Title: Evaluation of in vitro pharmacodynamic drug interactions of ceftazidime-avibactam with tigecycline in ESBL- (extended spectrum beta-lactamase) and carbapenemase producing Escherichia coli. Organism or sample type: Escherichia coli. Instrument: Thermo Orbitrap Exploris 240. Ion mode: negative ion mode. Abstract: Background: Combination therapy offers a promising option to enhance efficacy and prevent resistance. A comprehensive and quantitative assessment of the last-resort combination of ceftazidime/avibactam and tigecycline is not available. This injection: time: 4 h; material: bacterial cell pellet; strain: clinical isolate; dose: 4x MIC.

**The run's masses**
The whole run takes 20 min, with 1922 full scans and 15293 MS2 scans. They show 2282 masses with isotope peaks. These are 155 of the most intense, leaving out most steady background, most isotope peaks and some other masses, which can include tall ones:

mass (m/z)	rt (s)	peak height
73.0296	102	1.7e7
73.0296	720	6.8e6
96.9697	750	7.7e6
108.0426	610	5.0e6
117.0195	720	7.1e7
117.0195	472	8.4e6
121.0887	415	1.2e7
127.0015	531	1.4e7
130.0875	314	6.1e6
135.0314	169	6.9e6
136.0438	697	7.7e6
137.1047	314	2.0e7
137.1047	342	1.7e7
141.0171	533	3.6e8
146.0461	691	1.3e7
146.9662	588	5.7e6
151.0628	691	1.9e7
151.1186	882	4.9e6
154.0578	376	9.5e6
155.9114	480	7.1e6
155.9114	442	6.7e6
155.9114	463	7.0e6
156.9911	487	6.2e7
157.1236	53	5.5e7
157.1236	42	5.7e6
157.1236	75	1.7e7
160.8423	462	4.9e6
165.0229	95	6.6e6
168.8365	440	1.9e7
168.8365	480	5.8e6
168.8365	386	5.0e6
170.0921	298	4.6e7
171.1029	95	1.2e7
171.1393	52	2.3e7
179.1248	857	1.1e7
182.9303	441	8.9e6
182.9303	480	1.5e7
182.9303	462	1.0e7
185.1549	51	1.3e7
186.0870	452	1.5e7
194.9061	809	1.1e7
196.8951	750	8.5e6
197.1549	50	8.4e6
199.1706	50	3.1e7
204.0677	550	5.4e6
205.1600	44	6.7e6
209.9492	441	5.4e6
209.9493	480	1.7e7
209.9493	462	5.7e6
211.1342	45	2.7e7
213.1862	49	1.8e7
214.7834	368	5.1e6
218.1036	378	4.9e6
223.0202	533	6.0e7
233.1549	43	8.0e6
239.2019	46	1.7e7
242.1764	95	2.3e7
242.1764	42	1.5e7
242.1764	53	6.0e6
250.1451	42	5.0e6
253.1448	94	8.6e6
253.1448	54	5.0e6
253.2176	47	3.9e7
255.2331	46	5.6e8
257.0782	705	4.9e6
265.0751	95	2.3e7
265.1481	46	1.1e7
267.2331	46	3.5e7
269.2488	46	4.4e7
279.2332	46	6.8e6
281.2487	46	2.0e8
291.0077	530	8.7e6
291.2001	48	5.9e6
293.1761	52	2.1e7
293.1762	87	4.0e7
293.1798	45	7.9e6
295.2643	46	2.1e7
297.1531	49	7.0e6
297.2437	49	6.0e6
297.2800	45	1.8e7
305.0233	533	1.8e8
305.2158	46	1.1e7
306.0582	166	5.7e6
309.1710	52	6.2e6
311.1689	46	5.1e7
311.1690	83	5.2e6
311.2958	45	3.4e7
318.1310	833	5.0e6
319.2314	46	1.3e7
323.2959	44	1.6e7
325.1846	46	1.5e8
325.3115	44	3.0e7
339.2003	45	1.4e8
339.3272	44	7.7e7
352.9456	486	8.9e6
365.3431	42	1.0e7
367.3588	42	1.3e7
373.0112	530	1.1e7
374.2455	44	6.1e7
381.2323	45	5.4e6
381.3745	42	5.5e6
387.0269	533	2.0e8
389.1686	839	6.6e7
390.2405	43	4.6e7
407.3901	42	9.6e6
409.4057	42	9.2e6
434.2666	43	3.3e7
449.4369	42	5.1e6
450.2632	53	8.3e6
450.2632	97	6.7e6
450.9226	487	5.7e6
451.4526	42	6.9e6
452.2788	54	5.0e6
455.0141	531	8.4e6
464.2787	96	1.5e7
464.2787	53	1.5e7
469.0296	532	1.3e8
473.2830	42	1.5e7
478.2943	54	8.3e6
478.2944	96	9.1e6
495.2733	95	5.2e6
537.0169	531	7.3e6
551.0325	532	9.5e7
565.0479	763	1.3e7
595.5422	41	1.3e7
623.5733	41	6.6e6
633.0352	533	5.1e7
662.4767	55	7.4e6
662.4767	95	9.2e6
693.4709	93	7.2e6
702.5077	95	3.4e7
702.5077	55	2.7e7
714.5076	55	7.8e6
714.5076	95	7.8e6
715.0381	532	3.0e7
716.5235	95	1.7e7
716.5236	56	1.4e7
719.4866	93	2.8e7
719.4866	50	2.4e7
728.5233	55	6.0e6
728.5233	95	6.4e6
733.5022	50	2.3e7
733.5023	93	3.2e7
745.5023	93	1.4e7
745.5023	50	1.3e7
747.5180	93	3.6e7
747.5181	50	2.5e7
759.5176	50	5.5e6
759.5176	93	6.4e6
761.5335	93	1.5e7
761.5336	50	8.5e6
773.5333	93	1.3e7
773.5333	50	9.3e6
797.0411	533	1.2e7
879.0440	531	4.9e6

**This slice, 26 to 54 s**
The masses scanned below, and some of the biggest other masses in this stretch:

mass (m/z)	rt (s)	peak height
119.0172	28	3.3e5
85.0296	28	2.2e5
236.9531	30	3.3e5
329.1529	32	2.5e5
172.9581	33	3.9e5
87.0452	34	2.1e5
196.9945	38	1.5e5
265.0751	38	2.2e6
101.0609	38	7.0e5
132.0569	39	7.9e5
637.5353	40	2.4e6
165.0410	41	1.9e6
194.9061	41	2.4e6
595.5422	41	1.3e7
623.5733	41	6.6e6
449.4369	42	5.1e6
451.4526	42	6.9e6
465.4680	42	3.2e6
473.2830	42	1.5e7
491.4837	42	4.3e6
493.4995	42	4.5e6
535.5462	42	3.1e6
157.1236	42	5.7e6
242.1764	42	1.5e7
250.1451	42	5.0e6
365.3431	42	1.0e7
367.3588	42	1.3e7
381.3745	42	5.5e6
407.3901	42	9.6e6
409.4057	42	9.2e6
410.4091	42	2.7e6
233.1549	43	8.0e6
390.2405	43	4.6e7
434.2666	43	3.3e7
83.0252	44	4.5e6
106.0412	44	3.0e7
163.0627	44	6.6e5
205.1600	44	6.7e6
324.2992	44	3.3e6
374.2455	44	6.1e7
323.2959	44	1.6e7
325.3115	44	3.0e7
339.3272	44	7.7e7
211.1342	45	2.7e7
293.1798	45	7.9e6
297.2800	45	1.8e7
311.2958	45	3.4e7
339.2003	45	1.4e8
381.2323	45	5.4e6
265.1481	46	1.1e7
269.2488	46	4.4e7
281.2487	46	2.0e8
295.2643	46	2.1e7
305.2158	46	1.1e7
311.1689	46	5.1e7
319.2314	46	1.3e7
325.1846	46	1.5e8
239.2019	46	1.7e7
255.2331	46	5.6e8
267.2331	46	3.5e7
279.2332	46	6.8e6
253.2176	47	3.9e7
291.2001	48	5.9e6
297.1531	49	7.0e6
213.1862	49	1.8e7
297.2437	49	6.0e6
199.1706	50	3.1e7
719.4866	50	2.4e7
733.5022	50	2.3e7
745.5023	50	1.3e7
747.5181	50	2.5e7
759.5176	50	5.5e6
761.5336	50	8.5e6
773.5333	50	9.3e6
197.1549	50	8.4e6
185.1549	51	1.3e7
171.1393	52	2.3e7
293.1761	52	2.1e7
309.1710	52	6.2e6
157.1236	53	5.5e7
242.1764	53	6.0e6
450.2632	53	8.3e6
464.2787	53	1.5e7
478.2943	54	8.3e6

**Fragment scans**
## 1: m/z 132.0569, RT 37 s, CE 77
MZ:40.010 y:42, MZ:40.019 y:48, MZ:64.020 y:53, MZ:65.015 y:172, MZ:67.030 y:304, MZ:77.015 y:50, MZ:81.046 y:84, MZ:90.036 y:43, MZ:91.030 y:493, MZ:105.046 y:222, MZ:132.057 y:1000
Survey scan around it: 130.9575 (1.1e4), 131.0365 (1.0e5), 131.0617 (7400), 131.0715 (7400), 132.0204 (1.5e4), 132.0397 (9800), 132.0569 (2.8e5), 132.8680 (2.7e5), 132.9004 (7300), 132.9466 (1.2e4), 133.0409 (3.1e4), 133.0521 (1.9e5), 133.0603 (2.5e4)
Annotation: Ion formula C7H6N3-; adduct and structure open.
Assigned peaks:
  40.019 C2H2N- loss of C5H4N2
  64.020 C4H2N- loss of C3H4N2
  65.015 C3HN2- loss of C4H5N
  67.030 C3H3N2- loss of C4H3N
  77.015 C4HN2- loss of C3H5N
  90.036 C6H4N- loss of CH2N2
  91.030 C5H3N2- loss of C2H3N
  105.046 C6H5N2- loss of HCN
  132.057 precursor

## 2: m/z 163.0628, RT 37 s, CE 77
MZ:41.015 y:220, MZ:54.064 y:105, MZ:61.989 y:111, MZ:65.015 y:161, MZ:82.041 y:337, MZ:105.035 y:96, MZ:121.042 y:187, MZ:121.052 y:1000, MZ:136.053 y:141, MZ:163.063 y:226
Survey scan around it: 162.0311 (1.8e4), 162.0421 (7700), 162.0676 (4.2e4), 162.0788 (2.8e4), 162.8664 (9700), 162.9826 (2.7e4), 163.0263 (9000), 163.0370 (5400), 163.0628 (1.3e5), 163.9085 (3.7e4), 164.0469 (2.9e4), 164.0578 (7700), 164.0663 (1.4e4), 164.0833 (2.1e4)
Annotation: Ion formula C7H7N4O-; adduct and structure open.
Assigned peaks:
  65.015 C3HN2- loss of C4H6N2O
  82.041 C3H4N3- loss of C4H3NO
  121.042 C6H5N2O- loss of CH2N2
  121.052 C5H5N4- loss of C2H2O
  136.053 C6H6N3O- loss of HCN
  163.063 precursor

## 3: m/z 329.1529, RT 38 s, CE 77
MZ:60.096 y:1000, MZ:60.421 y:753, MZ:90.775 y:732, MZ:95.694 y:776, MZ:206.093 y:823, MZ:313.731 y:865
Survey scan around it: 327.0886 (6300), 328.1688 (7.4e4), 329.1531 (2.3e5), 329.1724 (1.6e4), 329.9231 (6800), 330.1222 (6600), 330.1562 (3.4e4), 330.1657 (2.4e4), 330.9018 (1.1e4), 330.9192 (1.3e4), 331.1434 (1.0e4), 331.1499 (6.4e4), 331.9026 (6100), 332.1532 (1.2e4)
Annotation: Best ion formula, uncertain: C17H26ClO4-. This scan alone may not settle the call. Some main peaks are unassigned, so the spectrum may be mixed.

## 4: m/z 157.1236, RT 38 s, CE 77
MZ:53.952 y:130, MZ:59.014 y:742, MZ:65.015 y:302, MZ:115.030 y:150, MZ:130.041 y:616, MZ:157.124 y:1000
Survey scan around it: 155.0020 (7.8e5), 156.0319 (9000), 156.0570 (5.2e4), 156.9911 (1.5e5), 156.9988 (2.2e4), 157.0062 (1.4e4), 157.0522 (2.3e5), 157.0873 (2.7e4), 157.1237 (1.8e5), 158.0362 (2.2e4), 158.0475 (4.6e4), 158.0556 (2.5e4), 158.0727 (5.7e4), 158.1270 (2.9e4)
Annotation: Likely formula C9H18O2 ([M-H]-, ion C9H17O2-). The spectrum may be mixed.

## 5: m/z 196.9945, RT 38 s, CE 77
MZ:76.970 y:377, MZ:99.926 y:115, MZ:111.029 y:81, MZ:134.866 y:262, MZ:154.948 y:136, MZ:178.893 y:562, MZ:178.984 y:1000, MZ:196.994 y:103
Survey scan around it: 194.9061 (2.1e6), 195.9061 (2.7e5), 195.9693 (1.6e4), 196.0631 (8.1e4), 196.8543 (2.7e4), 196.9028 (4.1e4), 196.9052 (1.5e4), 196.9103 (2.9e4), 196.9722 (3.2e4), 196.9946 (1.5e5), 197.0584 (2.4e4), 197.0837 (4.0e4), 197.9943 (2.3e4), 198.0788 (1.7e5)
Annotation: Reads as inorganic or metal-containing ion. The spectrum may be mixed.

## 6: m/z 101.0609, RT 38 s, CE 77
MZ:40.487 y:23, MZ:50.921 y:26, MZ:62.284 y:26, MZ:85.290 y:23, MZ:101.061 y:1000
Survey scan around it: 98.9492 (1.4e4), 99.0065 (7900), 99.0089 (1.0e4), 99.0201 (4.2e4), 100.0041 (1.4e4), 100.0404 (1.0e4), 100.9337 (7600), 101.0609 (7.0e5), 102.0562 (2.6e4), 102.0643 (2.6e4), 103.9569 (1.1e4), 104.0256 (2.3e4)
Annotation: Ion formula C5H9O2-; adduct and structure open. This scan alone may not settle the call.

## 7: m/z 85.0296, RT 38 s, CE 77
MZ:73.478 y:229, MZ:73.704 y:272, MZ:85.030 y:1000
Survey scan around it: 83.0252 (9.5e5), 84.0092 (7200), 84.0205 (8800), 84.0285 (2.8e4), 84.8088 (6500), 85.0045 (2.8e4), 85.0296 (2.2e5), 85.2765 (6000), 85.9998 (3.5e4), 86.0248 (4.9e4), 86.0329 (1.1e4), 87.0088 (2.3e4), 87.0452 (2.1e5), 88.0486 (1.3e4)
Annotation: Ion formula C4H5O2-; adduct and structure open. This scan alone may not settle the call.

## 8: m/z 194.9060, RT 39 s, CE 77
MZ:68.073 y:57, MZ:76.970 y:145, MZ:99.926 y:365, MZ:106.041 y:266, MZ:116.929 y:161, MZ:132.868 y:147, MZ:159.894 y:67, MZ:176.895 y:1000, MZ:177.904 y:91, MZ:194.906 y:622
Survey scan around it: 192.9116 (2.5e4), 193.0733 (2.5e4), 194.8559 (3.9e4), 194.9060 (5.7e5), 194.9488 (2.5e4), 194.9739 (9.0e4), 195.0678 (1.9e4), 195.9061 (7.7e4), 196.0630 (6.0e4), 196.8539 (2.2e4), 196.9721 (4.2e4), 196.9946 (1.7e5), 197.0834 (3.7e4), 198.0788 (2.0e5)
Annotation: Reads as inorganic or metal-containing ion.

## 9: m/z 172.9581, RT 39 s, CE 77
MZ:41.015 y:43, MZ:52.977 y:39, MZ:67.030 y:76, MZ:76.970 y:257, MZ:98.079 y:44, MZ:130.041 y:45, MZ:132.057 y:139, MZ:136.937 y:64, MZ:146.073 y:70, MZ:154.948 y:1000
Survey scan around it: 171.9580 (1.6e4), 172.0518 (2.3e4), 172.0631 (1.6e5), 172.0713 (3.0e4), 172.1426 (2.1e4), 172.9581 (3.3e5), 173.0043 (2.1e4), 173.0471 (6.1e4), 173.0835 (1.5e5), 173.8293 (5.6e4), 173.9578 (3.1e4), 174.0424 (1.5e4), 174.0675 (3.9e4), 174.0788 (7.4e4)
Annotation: Neutral losses: H2O to 154.948. Candidate ion formulas, none certain: C5H2ClN2OS-, score 0.14.

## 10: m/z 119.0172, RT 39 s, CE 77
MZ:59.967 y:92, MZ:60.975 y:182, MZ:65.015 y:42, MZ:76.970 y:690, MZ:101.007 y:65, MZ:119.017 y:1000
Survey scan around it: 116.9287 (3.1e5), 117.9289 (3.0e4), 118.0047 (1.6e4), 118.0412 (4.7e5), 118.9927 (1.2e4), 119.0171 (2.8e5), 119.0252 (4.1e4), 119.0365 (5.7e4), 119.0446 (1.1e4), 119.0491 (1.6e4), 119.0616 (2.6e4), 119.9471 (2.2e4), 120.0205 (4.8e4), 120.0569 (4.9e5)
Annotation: Neutral losses: C3H6 to 76.970.

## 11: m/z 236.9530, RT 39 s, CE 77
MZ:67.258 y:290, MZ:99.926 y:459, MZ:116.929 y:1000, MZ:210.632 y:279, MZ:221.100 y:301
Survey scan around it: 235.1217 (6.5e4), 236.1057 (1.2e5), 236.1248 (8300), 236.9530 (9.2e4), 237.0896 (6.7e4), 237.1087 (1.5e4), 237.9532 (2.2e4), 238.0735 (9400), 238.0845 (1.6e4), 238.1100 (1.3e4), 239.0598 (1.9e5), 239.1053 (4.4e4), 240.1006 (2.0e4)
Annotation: Reads as inorganic or metal-containing ion. This scan alone may not settle the call.

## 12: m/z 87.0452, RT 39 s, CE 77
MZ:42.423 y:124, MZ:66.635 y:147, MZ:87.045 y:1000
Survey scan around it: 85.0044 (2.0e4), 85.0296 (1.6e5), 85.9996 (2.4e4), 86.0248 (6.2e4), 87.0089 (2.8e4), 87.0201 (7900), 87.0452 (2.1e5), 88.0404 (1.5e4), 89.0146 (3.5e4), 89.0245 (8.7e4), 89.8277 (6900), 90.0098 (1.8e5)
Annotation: Best ion formula, uncertain: C4H7O2-. This scan alone may not settle the call.

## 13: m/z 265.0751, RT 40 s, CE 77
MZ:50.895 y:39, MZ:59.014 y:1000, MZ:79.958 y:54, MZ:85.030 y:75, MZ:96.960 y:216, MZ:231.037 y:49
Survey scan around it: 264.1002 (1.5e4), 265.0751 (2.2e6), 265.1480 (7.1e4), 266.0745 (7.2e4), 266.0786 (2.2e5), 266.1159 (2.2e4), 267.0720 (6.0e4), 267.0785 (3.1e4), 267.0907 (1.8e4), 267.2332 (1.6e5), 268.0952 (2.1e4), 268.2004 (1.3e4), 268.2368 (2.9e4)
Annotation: Best ion formula, uncertain: C10H17O6S-. This scan alone may not settle the call.
Assigned peaks:
  59.014 C2H3O2-
  85.030 C4H5O2- loss of C6H12O4S
  96.960 HO4S- loss of C10H16O2

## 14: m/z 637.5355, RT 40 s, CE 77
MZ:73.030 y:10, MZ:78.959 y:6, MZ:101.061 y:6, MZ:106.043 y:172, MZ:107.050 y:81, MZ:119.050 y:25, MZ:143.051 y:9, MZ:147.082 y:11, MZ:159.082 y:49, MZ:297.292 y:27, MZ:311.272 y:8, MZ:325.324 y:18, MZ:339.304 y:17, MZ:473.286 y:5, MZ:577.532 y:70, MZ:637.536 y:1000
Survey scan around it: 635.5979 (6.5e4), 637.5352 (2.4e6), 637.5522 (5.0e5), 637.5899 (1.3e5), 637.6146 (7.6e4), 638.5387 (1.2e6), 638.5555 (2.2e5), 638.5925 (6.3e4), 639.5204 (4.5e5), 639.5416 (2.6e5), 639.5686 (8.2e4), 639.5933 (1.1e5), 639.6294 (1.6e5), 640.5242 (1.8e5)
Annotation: [M-H]- of C46H70O; best candidate, uncertain: 2-octaprenylphenol, CC(C)=CCCC(C)=CCCC(C)=CCCC(C)=CCCC(C)=CCCC(C)=CCCC(C)=CCCC(C)=CCc1ccccc1O. Likely class: Prenol lipids.
Possible structures for C46H70O [M-H]- (probability):
  2-octaprenylphenol, CC(C)=CCCC(C)=CCCC(C)=CCCC(C)=CCCC(C)=CCCC(C)=CCCC(C)=CCCC(C)=CCc1ccccc1O 70%
  not listed 30%
Assigned peaks:
  106.043 C7H6O-•
  107.050 C7H7O-
  119.050 C8H7O-
  143.051 C10H7O-
  147.082 C10H11O-
  159.082 C11H11O-
  637.536 precursor

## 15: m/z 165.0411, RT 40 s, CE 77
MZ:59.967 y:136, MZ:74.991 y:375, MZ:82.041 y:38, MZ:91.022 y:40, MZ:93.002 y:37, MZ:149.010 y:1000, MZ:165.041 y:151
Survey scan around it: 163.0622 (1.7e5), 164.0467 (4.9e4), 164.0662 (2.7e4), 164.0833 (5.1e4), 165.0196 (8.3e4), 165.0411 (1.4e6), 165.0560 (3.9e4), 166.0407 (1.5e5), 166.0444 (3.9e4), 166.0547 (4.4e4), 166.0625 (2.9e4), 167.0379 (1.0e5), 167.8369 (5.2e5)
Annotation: Candidate ion formulas, none certain: C6H13OS2-, score 0.65. Top candidate: [M-H]- of C6H14OS2. If C6H13OS2-: fragment formulas: 149.010 C5H9OS2-, 91.022 C3H7OS-, 74.991 C2H3OS-.

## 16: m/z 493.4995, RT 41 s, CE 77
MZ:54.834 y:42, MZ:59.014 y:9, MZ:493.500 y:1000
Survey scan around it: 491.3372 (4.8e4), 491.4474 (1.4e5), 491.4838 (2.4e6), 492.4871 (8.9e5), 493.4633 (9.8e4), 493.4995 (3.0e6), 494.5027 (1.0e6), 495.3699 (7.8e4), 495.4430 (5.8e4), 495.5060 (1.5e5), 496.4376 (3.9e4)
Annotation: Best ion formula, uncertain: C33H65O2-. This scan alone may not settle the call.

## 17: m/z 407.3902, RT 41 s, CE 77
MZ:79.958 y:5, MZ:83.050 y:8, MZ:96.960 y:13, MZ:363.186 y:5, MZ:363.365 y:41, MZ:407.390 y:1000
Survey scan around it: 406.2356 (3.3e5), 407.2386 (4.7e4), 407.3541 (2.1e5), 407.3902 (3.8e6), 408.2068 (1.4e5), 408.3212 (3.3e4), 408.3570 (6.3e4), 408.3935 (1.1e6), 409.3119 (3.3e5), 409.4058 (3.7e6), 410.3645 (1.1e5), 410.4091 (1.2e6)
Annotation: Likely formula C27H52O2 ([M-H]-, ion C27H51O2-).
Assigned peaks:
  83.050 C5H7O-
  363.365 C25H47O- loss of C2H4O
  407.390 precursor

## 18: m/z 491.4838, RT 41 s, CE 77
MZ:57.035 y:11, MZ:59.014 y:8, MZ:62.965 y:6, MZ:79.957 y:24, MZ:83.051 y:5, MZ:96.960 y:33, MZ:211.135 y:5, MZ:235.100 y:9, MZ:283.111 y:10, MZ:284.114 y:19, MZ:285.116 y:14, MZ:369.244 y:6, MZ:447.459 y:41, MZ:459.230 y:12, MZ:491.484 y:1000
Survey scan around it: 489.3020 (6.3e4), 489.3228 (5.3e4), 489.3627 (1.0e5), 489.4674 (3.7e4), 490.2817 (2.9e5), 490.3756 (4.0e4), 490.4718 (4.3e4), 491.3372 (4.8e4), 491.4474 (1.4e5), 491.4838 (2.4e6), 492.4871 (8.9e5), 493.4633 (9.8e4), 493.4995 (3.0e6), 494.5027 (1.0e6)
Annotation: Best ion formula, uncertain: C33H63O2-.

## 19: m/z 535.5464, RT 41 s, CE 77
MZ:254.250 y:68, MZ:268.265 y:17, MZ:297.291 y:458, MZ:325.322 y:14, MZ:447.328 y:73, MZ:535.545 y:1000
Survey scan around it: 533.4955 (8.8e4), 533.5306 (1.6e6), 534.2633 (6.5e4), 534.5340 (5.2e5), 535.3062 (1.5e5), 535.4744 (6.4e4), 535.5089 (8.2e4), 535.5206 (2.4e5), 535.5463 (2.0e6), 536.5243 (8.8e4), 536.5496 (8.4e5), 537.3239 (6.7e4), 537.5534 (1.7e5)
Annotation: Best ion formula, uncertain: C36H71O2-.

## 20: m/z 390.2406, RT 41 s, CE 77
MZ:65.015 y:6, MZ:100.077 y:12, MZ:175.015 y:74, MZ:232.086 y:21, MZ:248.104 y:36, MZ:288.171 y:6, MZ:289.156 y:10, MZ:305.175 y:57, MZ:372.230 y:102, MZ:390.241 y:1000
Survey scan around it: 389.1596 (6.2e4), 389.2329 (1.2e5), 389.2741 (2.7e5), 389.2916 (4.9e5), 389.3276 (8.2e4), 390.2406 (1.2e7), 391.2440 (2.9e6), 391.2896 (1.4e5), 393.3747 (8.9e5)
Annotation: Likely formula C21H33N3O4 ([M-H]-, ion C21H32N3O4-).
Possible structures for C21H33N3O4 [M-H]- (probability):
  CC(C)(C)C(=O)Nc1cc(NC(=O)C(C)(C)C)c(O)c(NC(=O)C(C)(C)C)c1 (in silico) 14%
  CC(C)(C)NC(=O)c1cc(NC(=O)C(C)(C)C)c(O)c(NC(=O)C(C)(C)C)c1 6%
  CC(C)(C)NC(=O)c1cc(NC(=O)C(C)(C)C)cc(NC(=O)C(C)(C)C)c1O 3%
  not listed 77%
Assigned peaks:
  65.015 C3HN2-
  100.077 C5H10NO-
  232.086 C12H12N2O3-•
  248.104 C12H14N3O3- loss of C9H18O
  288.171 C16H22N3O2- loss of C5H10O2
  289.156 C16H21N2O3- loss of C5H11NO
  372.230 C21H30N3O3- loss of H2O
  390.241 precursor

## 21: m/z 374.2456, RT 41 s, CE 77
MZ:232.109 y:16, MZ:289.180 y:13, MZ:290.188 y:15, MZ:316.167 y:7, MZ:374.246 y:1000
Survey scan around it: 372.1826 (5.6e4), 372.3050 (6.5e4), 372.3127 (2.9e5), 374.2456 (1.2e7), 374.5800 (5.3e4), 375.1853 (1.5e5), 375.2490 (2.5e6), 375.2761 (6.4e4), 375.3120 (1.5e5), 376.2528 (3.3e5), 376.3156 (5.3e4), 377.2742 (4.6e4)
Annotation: [M-H]- of C21H33N3O3; best candidate, uncertain: CC(C)(C)C(=O)Nc1cc(NC(=O)C(C)(C)C)cc(NC(=O)C(C)(C)C)c1. Likely class: Benzene and substituted derivatives.
Possible structures for C21H33N3O3 [M-H]- (probability):
  CC(C)(C)C(=O)Nc1cc(NC(=O)C(C)(C)C)cc(NC(=O)C(C)(C)C)c1 55%
  not listed 45%
Assigned peaks:
  232.109 C12H14N3O2- loss of C9H18O
  289.180 C16H23N3O2-•
  290.188 C16H24N3O2- loss of C5H8O
  316.167 C17H22N3O3- loss of C4H10
  374.246 precursor

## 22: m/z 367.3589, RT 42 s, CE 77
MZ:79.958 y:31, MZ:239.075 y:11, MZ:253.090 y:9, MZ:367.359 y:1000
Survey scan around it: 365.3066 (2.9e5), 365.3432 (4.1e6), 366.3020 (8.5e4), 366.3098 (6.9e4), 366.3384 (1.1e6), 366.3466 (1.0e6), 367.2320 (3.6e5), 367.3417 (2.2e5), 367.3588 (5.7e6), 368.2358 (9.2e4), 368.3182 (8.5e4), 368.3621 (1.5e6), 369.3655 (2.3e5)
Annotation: Best ion formula, uncertain: C24H47O2-.

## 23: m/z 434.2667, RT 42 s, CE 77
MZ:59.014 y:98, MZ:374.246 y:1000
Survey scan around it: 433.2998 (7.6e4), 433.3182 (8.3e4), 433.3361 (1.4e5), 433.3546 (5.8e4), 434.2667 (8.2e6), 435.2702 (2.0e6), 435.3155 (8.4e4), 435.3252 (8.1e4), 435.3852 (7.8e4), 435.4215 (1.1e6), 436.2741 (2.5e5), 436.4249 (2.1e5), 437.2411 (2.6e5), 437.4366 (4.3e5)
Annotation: Elutes with scan 21, and the two masses fit one molecule, C21H33N3O3, as [M-H]- there and [M+CH3COO]- here. That would make the ion C23H36N3O5-.
Possible structures for C21H33N3O3 [M+CH3COO]- (probability):
  CC(C)(C)C(=O)Nc1cc(NC(=O)C(C)(C)C)cc(NC(=O)C(C)(C)C)c1 49%
  N-[3,5-bis(3-methylbutanoylamino)phenyl]-3-methylbutanamide, CC(C)CC(=O)Nc1cc(NC(=O)CC(C)C)cc(NC(=O)CC(C)C)c1 4%
  not listed 47%
Assigned peaks:
  59.014 C2H3O2-
  374.246 C21H32N3O3- loss of C2H4O2

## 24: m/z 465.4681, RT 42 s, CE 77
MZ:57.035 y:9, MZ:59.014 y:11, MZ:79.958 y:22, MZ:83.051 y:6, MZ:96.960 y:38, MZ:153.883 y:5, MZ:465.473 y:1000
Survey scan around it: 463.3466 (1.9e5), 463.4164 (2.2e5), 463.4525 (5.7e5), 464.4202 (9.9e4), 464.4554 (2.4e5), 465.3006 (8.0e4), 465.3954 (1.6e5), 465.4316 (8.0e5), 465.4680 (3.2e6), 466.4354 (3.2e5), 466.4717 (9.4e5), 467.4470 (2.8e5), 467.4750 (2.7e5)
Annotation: Unknown.

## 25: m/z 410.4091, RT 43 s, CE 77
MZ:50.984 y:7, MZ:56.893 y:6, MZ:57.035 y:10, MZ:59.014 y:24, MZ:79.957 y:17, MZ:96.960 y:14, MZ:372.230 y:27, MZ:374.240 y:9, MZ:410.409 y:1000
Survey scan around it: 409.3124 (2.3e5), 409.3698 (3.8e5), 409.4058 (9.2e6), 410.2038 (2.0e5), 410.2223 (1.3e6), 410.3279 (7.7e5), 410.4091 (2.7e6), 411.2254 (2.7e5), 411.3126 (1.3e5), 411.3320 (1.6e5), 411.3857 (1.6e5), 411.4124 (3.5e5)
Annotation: Unknown.

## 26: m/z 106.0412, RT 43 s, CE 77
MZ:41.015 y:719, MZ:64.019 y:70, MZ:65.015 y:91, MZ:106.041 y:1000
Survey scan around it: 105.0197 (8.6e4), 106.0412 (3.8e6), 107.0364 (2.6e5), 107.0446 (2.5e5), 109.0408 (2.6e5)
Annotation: Likely formula C5H5N3 ([M-H]-, ion C5H4N3-).
Possible structures for C5H5N3 [M-H]- (probability):
  5-ethynyl-1H-imidazol-2-amine, C#Cc1cnc(N)[nH]1 11%
  CC(CC#N)=NC#N (in silico) 4%
  not listed 85%
Assigned peaks:
  64.019 C4H2N- loss of CH2N2
  65.015 C3HN2- loss of C2H3N
  106.041 precursor

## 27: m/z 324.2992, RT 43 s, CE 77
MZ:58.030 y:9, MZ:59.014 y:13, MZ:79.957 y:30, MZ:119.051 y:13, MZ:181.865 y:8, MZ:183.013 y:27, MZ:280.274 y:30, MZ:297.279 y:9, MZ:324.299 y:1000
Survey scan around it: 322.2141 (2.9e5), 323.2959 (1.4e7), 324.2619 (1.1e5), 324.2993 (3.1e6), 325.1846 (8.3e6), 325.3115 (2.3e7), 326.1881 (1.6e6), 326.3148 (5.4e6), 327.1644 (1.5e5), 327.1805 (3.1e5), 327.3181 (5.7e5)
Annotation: Ion formula C21H39O2-; adduct and structure open. What was isolated is the M+1 isotope of that ion.

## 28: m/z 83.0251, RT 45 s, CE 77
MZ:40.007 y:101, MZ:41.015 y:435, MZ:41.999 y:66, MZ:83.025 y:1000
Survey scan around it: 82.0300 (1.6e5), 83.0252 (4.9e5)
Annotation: Likely formula C3H4N2O ([M-H]-, ion C3H3N2O-).
Possible structures for C3H4N2O [M-H]- (probability):
  N-cyanoacetamide, CC(=O)NC#N 20%
  not listed 80%
Assigned peaks:
  41.999 CNO- loss of C2H3N
  83.025 precursor

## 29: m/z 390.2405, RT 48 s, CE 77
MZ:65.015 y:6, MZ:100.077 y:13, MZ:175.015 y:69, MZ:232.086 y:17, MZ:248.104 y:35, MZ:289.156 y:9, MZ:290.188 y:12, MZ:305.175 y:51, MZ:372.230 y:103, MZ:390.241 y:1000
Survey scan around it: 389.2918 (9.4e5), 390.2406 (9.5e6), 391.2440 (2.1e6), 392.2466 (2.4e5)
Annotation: Likely formula C21H33N3O4 ([M-H]-, ion C21H32N3O4-).
Possible structures for C21H33N3O4 [M-H]- (probability):
  CC(C)(C)C(=O)Nc1cc(NC(=O)C(C)(C)C)c(O)c(NC(=O)C(C)(C)C)c1 (in silico) 14%
  CC(C)(C)NC(=O)c1cc(NC(=O)C(C)(C)C)c(O)c(NC(=O)C(C)(C)C)c1 6%
  CC(C)(C)NC(=O)c1cc(NC(=O)C(C)(C)C)cc(NC(=O)C(C)(C)C)c1O 3%
  not listed 77%
Assigned peaks:
  65.015 C3HN2-
  100.077 C5H10NO-
  232.086 C12H12N2O3-•
  248.104 C12H14N3O3- loss of C9H18O
  289.156 C16H21N2O3- loss of C5H11NO
  290.188 C16H24N3O2- loss of C5H8O2
  305.175 C16H23N3O3-•
  372.230 C21H30N3O3- loss of H2O
  390.241 precursor

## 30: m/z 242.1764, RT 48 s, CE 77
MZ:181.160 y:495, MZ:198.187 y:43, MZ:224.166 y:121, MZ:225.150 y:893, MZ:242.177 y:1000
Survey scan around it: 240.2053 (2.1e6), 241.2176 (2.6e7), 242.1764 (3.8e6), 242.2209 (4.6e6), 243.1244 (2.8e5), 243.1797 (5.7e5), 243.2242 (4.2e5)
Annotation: Likely formula C13H25NO3 ([M-H]-, ion C13H24NO3-).
Possible structures for C13H25NO3 [M-H]- (probability):
  13-amino-13-oxotridecanoic acid, NC(=O)CCCCCCCCCCCC(=O)O (in silico) 17%
  not listed 83%
Assigned peaks:
  181.160 C12H21O- loss of CH3NO2
  198.187 C12H24NO- loss of CO2
  224.166 C13H22NO2- loss of H2O
  225.150 C13H21O3- loss of NH3
  242.177 precursor

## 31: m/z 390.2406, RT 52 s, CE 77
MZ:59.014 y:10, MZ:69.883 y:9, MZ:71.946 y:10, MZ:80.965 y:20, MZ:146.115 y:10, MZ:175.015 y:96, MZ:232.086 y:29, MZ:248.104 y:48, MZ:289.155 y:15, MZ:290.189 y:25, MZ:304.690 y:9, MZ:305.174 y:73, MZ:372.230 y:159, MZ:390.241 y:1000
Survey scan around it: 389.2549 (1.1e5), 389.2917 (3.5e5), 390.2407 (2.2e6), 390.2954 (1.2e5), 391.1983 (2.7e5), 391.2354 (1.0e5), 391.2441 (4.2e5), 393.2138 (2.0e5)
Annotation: Likely formula C21H33N3O4 ([M-H]-, ion C21H32N3O4-).
Possible structures for C21H33N3O4 [M-H]- (probability):
  CC(C)(C)C(=O)Nc1cc(NC(=O)C(C)(C)C)c(O)c(NC(=O)C(C)(C)C)c1 (in silico) 14%
  CC(C)(C)NC(=O)c1cc(NC(=O)C(C)(C)C)c(O)c(NC(=O)C(C)(C)C)c1 6%
  CC(C)(C)NC(=O)c1cc(NC(=O)C(C)(C)C)cc(NC(=O)C(C)(C)C)c1O 3%
  not listed 77%
Assigned peaks:
  59.014 C2H3O2-
  232.086 C12H12N2O3-•
  248.104 C12H14N3O3- loss of C9H18O
  289.155 C16H21N2O3- loss of C5H11NO
  305.174 C16H23N3O3-•
  372.230 C21H30N3O3- loss of H2O
  390.241 precursor

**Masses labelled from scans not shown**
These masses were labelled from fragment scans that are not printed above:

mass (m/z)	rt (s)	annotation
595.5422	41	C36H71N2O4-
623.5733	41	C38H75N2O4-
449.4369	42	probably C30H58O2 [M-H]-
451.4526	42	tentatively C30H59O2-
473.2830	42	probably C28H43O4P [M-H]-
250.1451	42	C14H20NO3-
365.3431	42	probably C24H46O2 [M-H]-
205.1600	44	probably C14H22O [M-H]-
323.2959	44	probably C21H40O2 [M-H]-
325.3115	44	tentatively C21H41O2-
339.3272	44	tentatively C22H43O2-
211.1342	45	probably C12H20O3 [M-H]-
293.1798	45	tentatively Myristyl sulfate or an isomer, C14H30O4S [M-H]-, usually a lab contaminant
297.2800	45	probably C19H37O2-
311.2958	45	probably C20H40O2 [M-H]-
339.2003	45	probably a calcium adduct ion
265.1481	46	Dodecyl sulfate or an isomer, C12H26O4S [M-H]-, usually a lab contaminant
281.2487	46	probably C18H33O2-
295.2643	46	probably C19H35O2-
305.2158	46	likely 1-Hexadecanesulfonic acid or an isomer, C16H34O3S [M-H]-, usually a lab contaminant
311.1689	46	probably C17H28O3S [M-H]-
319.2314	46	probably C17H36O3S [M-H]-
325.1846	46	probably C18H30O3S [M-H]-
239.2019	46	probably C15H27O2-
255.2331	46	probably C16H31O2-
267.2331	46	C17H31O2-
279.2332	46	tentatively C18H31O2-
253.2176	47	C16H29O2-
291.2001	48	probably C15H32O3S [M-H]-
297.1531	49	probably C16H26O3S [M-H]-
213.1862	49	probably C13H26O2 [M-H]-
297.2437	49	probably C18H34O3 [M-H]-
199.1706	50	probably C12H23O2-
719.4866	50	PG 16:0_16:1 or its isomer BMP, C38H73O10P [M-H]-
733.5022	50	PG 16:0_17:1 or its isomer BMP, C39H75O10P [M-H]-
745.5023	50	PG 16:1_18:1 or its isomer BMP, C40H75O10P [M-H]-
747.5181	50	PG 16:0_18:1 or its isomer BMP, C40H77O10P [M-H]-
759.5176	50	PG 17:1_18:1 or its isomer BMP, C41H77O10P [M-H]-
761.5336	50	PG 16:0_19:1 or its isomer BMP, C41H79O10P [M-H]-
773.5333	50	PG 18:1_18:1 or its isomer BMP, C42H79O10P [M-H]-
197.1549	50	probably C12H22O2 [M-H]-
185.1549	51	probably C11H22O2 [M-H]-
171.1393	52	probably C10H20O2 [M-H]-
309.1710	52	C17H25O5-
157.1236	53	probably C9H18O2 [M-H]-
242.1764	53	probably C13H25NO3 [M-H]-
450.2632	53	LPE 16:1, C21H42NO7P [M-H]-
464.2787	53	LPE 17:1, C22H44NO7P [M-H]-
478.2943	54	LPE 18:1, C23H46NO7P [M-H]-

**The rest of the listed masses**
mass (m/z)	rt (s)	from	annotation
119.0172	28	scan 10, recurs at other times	unknown (perhaps background, or a peak's tail)
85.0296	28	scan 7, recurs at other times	probably C4H5O2- (perhaps background, or a peak's tail)
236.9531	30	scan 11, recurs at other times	probably an inorganic or metal-containing ion (perhaps background, or a peak's tail)
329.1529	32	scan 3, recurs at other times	tentatively C17H26ClO4- (the spectrum may be mixed) (perhaps background, or a peak's tail)
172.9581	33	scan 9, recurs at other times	unknown (perhaps background, or a peak's tail)
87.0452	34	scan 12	tentatively C4H7O2-
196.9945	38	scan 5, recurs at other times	probably an inorganic or metal-containing ion (perhaps background, or a peak's tail)
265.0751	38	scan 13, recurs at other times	tentatively C10H17O6S- (perhaps background, or a peak's tail)
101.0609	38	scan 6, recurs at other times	probably C5H9O2- (perhaps background, or a peak's tail)
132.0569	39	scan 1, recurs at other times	C7H6N3- (perhaps background, or a peak's tail)
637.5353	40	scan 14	tentatively 2-octaprenylphenol, C46H70O [M-H]-
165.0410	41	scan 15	unknown
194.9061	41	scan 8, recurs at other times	probably an inorganic or metal-containing ion (perhaps background, or a peak's tail)
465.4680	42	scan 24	unknown
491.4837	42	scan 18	tentatively C33H63O2-
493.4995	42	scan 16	tentatively C33H65O2-
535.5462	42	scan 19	tentatively C36H71O2-
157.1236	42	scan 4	probably C9H18O2 [M-H]- (the spectrum may be mixed)
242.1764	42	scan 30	probably C13H25NO3 [M-H]-
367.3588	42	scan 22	tentatively C24H47O2-
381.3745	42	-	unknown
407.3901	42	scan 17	probably C27H52O2 [M-H]-
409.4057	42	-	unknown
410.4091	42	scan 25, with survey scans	probably an isotope peak of 409.4057
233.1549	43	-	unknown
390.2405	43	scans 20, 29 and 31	probably C21H33N3O4 [M-H]-
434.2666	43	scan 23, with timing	probably [M+CH3COO]- of the molecule that gives 374.2455 (C21H33N3O3), usually a lab contaminant
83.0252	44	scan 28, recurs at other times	probably C3H4N2O [M-H]- (perhaps background, or a peak's tail)
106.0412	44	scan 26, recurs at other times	probably C5H5N3 [M-H]- (perhaps background, or a peak's tail)
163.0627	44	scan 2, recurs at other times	C7H7N4O- (perhaps background, or a peak's tail)
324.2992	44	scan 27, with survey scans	probably an isotope peak of 323.2959
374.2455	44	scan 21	tentatively CC(C)(C)C(=O)Nc1cc(NC(=O)C(C)(C)C)cc(NC(=O)C(C)(C)C)c1, C21H33N3O3 [M-H]-, usually a lab contaminant
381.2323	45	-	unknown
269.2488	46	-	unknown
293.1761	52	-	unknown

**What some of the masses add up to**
- At 44 s, 2 masses probably come from one molecule, tentatively CC(C)(C)C(=O)Nc1cc(NC(=O)C(C)(C)C)cc(NC(=O)C(C)(C)C)c1 (C21H33N3O3), usually a lab contaminant: 374.2455 [M-H]- and 434.2666 [M+CH3COO]-.